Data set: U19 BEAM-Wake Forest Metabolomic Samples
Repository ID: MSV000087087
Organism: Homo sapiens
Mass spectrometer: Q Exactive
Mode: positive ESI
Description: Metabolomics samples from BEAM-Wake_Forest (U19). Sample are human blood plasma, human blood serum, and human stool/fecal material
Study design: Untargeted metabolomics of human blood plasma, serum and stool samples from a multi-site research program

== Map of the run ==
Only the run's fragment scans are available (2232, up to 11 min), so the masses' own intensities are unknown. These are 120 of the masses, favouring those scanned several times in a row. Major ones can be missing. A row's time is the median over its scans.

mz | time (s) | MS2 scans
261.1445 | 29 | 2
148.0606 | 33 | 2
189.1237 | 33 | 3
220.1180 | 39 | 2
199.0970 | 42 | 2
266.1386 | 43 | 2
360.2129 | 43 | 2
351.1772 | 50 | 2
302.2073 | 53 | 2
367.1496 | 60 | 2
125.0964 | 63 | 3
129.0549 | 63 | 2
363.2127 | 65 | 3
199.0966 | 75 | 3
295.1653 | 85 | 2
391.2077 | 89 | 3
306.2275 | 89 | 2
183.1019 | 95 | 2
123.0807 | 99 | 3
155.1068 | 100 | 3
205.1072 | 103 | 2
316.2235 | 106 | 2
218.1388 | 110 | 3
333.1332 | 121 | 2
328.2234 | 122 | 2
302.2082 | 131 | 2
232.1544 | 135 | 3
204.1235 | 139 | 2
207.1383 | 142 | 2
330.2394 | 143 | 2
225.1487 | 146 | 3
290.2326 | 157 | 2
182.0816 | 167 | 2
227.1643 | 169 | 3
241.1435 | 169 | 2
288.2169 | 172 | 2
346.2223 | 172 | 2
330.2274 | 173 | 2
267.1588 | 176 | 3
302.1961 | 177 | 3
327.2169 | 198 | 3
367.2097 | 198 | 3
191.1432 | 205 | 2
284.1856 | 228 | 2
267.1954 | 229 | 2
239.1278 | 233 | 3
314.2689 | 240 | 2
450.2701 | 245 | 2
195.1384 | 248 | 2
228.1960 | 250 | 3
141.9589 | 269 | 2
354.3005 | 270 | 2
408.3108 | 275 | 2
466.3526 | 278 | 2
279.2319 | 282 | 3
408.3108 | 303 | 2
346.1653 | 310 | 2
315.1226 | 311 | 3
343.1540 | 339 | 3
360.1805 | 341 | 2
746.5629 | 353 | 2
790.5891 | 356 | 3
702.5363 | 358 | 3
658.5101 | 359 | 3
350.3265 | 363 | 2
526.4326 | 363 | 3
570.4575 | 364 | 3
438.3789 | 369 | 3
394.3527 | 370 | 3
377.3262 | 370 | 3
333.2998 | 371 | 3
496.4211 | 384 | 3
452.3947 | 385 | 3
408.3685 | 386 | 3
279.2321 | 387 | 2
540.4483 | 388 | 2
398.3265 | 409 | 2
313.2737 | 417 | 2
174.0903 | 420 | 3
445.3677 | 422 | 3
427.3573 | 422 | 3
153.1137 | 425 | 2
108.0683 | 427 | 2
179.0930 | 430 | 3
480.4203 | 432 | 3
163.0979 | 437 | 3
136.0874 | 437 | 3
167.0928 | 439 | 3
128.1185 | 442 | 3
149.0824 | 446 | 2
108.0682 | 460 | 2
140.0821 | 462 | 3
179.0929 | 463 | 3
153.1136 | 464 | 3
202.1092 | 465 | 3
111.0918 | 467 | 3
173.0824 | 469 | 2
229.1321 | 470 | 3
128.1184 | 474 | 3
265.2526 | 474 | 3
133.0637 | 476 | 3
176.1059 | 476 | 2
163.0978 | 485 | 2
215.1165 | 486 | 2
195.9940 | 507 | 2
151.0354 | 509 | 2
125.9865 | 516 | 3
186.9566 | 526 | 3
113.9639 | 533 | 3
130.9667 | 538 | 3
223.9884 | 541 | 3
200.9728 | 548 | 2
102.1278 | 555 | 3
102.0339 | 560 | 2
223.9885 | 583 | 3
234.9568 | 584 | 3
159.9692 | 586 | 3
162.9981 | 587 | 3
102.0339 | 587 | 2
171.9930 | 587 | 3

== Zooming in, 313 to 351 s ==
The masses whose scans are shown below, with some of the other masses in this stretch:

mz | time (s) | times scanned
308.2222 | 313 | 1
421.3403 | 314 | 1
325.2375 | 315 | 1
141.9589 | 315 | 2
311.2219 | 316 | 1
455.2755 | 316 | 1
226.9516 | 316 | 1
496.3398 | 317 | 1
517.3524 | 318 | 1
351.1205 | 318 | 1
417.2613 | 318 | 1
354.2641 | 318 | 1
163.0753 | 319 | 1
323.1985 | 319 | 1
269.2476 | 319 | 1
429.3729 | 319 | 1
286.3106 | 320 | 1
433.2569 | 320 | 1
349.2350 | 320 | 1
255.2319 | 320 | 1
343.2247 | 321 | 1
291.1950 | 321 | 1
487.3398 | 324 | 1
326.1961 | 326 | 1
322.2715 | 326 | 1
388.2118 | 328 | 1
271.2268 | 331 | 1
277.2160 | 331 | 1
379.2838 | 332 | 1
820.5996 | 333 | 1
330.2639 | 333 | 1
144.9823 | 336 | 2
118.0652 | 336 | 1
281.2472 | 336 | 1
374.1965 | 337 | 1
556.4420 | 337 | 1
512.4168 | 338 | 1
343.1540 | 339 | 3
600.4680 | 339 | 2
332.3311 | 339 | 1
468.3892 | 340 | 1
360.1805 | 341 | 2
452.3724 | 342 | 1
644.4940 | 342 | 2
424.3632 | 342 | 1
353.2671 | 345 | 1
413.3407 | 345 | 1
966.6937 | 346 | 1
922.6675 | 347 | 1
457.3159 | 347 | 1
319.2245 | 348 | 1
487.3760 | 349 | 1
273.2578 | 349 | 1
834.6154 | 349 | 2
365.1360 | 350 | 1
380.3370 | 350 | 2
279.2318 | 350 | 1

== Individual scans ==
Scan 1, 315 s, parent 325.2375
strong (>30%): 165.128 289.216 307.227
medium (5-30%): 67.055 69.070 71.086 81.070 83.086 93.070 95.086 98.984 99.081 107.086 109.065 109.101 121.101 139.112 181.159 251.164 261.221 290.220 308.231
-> Fragment formulas: 307.227 C19H31O3+, 289.216 C19H29O2+, 165.128 C11H17O+, 71.086 C5H11+. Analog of FA 18:2;O; mass difference +27.9949, +CO. Ion C19H33O4+, neutral C19H32O4. The formula is firmer than the structure.

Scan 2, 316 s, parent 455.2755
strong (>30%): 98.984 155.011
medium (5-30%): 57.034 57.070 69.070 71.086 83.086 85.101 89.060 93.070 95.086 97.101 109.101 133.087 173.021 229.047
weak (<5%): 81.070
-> Fragments: 173.021 C3H10O6P+, 155.011 C3H8O5P+, 98.984 H4O4P+. Composition C21H44O8P+; not identified further. Class: Glycerophospholipids.

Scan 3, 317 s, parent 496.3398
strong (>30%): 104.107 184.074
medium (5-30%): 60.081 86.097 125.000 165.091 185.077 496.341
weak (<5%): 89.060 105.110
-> Fragments: 184.074 C5H15NO4P+, 165.091 C10H13O2+, 125.000 C2H6O4P+, 104.107 C5H14NO+, 86.097 C5H12N+, 60.081 C3H10N+. lysophosphatidylcholine; LPC 16:0; C24H50NO7P; [M+H]+. The spectrum gives chain length, not branching or attachment site.

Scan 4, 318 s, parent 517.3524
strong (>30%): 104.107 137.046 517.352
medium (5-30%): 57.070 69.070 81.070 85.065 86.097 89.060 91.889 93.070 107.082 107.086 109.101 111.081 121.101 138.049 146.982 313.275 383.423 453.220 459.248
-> Fragments with one fitting formula: 137.046 C5H5N4O+, 104.107 C5H14NO+, 89.060 C4H9O2+, 86.097 C5H12N+, 69.070 C5H9+. Often a marker: 104.107 (choline), 89.060 (polyethylene glycol unit); isomers are possible. Formula: undetermined. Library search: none.

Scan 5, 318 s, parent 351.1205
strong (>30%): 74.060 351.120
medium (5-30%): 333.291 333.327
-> Composition C19H20NaO5+; not identified further. This ion alone may not settle the call.

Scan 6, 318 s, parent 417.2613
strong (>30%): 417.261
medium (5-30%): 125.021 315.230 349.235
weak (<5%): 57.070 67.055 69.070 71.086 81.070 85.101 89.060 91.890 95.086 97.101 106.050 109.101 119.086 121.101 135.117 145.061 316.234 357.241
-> Precursor loses C2H4O2 to 357.241. Fragment formulas: 315.230 C19H32NaO2+, 125.021 C4H6NaO3+. Tentative composition C23H38NaO5+.

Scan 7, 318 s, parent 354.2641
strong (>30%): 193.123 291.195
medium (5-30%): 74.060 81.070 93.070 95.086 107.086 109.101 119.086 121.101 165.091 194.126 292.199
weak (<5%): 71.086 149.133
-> Fragments: 291.195 C18H27O3+, 193.123 C12H17O2+, 81.070 C6H9+. Likely formula C20H32O4 ([M+NH4]+, ion C20H36NO4+).

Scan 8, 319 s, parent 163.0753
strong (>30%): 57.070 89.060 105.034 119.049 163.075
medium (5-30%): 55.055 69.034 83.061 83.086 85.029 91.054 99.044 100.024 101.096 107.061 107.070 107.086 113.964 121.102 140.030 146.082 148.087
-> Assigned ions: 119.049 C8H7O+, 105.034 C7H5O+, 55.055 C4H7+. Likely formula C10H10O2 ([M+H]+, ion C10H11O2+).
Chance of each structure for C10H10O2 [M+H]+:
  Benzoylacetone, CC(=O)CC(=O)c1ccccc1 (0.33)
  Allyl benzoate, C=CCOC(=O)c1ccccc1 (0.26)
  2-methoxy-6,6a-dihydro-1aH-indeno[1,2-b]oxirene, COc1cccc2c1C1OC1C2 (0.04)
  none of these (0.37)

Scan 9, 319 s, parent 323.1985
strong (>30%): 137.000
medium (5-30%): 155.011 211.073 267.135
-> Assigned ions: 211.073 C7H16O5P+, 155.011 C3H8O5P+, 137.000 C3H6O4P+. [M+H]+ of C15H31O5P, probably butyl 3-dibutoxyphosphorylpropanoate, CCCCOC(=O)CCP(=O)(OCCCC)OCCCC. Class: Organic phosphonic acids and derivatives.
Chance of each structure for C15H31O5P [M+H]+:
  butyl 3-dibutoxyphosphorylpropanoate, CCCCOC(=O)CCP(=O)(OCCCC)OCCCC (0.73)
  none of these (0.27)

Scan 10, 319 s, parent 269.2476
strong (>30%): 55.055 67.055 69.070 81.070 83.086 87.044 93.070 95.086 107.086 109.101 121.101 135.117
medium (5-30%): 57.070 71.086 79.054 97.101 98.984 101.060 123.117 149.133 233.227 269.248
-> Assigned product ions: 135.117 C10H15+, 121.101 C9H13+, 95.086 C7H11+, 81.070 C6H9+. Composition C17H33O2+; not identified further.

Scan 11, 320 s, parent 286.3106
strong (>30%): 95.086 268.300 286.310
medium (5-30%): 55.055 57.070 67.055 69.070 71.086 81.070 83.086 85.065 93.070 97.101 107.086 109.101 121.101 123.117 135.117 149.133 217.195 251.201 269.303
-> Composition C18H40NO+; not identified further.

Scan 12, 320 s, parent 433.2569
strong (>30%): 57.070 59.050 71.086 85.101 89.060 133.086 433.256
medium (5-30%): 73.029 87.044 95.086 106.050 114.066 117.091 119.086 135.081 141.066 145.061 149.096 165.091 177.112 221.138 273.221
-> Tentative composition C23H38NaO6+. This scan alone may not settle the call.

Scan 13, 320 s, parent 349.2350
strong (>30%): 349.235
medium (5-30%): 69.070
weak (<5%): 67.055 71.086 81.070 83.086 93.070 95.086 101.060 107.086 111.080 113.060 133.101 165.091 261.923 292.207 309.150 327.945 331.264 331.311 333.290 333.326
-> Composition C19H34NaO4+; not identified further. This ion alone may not settle the call.

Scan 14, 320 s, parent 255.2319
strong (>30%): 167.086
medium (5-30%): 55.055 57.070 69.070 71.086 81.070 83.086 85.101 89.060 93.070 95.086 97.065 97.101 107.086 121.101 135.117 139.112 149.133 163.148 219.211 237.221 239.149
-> Precursor loses 2 H2O to 219.211. Fragment formulas: 83.086 C6H11+, 69.070 C5H9+, 57.070 C4H9+. Composition C16H31O2+; not identified further.

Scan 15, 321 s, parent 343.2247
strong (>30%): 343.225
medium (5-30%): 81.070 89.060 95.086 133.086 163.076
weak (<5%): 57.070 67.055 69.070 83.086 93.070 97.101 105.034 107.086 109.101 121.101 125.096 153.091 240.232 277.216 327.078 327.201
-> Likely formula C20H32O3 ([M+Na]+, ion C20H32NaO3+).

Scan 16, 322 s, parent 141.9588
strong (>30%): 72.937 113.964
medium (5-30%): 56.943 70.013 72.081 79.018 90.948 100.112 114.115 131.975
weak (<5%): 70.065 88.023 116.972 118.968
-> Reads as inorganic or metal-containing ion.

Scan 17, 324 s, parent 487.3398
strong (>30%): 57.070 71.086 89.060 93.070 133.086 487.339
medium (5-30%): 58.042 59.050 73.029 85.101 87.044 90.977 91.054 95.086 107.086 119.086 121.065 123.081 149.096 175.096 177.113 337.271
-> Fragments with one fitting formula: 133.086 C6H13O3+, 93.070 C7H9+, 89.060 C4H9O2+, 71.086 C5H11+, 57.070 C4H9+. Often a marker: 133.086 (polyethylene glycol unit), 89.060 (polyethylene glycol unit); isomers are possible. Formula: undetermined. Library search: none.

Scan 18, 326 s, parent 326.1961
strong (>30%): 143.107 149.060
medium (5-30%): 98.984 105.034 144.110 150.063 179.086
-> Fragment formulas: 179.086 C14H11+, 149.060 C9H9O2+, 143.107 C8H15O2+, 105.034 C7H5O+. Tentatively 2-(2-hexanoyloxyethoxy)ethyl benzoate, CCCCCC(=O)OCCOCCOC(=O)c1ccccc1 (C17H24O5, [M+NH4]+).
Chance of each structure for C17H24O5 [M+NH4]+:
  2-(2-hexanoyloxyethoxy)ethyl benzoate, CCCCCC(=O)OCCOCCOC(=O)c1ccccc1 (0.66)
  2-[2-(2,2-dimethylbutanoyloxy)ethoxy]ethyl benzoate, CCC(C)(C)C(=O)OCCOCCOC(=O)c1ccccc1 (0.03)
  none of these (0.31)

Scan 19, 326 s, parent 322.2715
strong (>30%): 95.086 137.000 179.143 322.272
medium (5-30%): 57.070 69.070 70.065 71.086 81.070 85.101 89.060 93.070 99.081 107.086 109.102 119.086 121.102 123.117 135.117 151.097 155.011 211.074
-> Tentative composition C18H37NNaO2+. This ion alone may not settle the call.

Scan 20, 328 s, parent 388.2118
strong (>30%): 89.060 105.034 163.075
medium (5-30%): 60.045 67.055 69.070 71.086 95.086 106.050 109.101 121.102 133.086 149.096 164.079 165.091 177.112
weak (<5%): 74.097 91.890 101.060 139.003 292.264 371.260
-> Fragments: 165.091 C10H13O2+, 163.075 C10H11O2+, 149.096 C10H13O+, 105.034 C7H5O+. Tentative composition C22H30NO5+.

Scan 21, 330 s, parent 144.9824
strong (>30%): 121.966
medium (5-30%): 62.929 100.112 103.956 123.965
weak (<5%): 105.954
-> Reads as inorganic or metal-containing ion.

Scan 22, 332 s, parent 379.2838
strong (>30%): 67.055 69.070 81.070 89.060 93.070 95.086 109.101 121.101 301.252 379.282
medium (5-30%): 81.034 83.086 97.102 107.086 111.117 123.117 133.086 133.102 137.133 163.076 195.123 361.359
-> Fragments with one fitting formula: 121.101 C9H13+, 109.101 C8H13+, 95.086 C7H11+, 81.070 C6H9+, 67.055 C5H7+. Formula: undetermined. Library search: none.

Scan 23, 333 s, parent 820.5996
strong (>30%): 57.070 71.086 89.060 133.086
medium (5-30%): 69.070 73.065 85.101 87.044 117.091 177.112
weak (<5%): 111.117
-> Assigned product ions: 133.086 C6H13O3+, 89.060 C4H9O2+, 71.086 C5H11+, 57.070 C4H9+. Likely formula C40H82O15 ([M+NH4]+, ion C40H86NO15+).
Chance of each structure for C40H82O15 [M+NH4]+:
  CCCCCCCCCCCCOCCOCCOCCOCCOCCOCCOCCOCCOCCOCCOCCOCCOCCOCCO (0.42)
  none of these (0.58)

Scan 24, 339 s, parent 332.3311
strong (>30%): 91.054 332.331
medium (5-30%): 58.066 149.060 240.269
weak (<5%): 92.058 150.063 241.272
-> Assigned ions: 240.269 C16H34N+, 91.054 C7H7+, 58.066 C3H8N+. [M]+ of C23H42N: Benzyl-dimethyl-tetradecylammonium, CCCCCCCCCCCCCC[N+](C)(C)Cc1ccccc1, or an isomer much like it.

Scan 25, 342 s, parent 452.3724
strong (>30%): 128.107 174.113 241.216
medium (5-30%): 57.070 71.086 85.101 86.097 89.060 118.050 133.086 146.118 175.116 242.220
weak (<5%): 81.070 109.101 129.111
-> Tentative composition C27H50NO4+. This scan alone may not settle the call.

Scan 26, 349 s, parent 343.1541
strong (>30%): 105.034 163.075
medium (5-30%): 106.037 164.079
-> Fragment formulas: 163.075 C10H11O2+, 105.034 C7H5O+. Tentatively Di(propylene glycol) dibenzoate, CC(COCC(C)OC(=O)c1ccccc1)OC(=O)c1ccccc1 (C20H22O5, [M+H]+).
Chance of each structure for C20H22O5 [M+H]+:
  Di(propylene glycol) dibenzoate, CC(COCC(C)OC(=O)c1ccccc1)OC(=O)c1ccccc1 (0.61)
  2-(2-benzoyloxypropoxy)propyl benzoate, CC(COC(=O)c1ccccc1)OCC(C)OC(=O)c1ccccc1 (0.11)
  3-(3-benzoyloxypropoxy)propyl benzoate, O=C(OCCCOCCCOC(=O)c1ccccc1)c1ccccc1 (0.10)
  2-(1-benzoyloxypropan-2-yloxy)propyl benzoate, CC(COC(=O)c1ccccc1)OC(C)COC(=O)c1ccccc1 (0.09)
  none of these (0.09)

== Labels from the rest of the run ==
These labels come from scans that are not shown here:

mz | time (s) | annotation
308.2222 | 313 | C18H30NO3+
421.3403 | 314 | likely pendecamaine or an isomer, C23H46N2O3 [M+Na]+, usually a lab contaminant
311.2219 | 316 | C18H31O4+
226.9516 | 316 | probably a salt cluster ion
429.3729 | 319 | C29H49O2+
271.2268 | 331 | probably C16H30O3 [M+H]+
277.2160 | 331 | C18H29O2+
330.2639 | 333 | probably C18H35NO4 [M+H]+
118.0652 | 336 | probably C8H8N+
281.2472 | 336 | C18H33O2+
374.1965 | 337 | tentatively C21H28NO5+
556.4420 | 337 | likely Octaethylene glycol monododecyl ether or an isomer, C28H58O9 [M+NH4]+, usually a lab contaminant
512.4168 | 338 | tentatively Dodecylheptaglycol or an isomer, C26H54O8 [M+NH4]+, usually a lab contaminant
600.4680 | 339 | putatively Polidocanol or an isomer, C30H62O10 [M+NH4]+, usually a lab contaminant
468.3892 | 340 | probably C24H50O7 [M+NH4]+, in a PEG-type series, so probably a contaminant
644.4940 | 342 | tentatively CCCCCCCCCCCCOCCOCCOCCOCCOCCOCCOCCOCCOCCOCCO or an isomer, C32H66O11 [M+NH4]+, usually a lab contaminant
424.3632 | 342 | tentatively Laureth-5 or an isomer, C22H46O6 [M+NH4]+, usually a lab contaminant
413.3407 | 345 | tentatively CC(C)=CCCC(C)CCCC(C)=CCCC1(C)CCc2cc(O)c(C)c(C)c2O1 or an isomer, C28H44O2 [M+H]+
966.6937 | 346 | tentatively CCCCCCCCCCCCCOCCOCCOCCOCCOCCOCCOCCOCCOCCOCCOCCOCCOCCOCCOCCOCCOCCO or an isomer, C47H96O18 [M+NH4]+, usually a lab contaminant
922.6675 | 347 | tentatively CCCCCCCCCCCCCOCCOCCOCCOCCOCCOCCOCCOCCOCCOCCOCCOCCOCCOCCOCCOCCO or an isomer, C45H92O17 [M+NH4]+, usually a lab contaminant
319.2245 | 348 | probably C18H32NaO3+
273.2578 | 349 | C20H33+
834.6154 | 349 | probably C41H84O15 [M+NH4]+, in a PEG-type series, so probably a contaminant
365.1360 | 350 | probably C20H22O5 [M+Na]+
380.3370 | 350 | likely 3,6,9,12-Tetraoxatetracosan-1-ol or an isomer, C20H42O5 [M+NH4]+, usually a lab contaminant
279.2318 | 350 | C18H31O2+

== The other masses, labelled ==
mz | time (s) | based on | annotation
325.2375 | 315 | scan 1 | C19H33O4+
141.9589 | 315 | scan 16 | probably an inorganic or metal-containing ion
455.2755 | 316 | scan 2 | C21H44O8P+
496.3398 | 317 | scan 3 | LPC 16:0, C24H50NO7P [M+H]+
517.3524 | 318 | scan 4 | unlabelled
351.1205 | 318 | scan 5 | probably C19H20NaO5+
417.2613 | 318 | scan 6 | tentatively C23H38NaO5+
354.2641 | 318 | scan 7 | probably C20H32O4 [M+NH4]+
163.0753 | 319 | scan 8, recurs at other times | probably C10H10O2 [M+H]+ (perhaps background, or a peak's tail)
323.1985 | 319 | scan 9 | likely butyl 3-dibutoxyphosphorylpropanoate, C15H31O5P [M+H]+, usually a lab contaminant
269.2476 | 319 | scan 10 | C17H33O2+
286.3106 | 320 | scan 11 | C18H40NO+
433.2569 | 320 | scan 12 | tentatively C23H38NaO6+
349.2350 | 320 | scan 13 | probably C19H34NaO4+
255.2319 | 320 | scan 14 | C16H31O2+
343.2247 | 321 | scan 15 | probably C20H32O3 [M+Na]+
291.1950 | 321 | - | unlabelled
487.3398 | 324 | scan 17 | unlabelled
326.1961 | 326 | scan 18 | tentatively 2-(2-hexanoyloxyethoxy)ethyl benzoate, C17H24O5 [M+NH4]+, usually a lab contaminant
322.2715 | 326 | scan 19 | tentatively C18H37NNaO2+
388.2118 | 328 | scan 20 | tentatively C22H30NO5+
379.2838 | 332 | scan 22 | unlabelled
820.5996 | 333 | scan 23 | probably C40H82O15 [M+NH4]+, in a PEG-type series, so probably a contaminant
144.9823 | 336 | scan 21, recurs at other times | probably an inorganic or metal-containing ion (perhaps background, or a peak's tail)
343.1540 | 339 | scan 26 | tentatively Di(propylene glycol) dibenzoate, C20H22O5 [M+H]+, usually a lab contaminant
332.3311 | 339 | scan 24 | Benzyl-dimethyl-tetradecylammonium or an isomer, C23H42N [M]+, usually a lab contaminant
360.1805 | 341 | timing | probably [M+NH4]+ of the molecule that gives 343.1540 (tentatively Di(propylene glycol) dibenzoate), usually a lab contaminant
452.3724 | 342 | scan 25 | tentatively C27H50NO4+
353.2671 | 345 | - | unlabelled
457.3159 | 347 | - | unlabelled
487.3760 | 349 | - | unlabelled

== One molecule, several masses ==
- At 339 s, 2 masses probably come from one molecule, tentatively Di(propylene glycol) dibenzoate (C20H22O5), usually a lab contaminant: 343.1540 [M+H]+ and 360.1805 [M+NH4]+.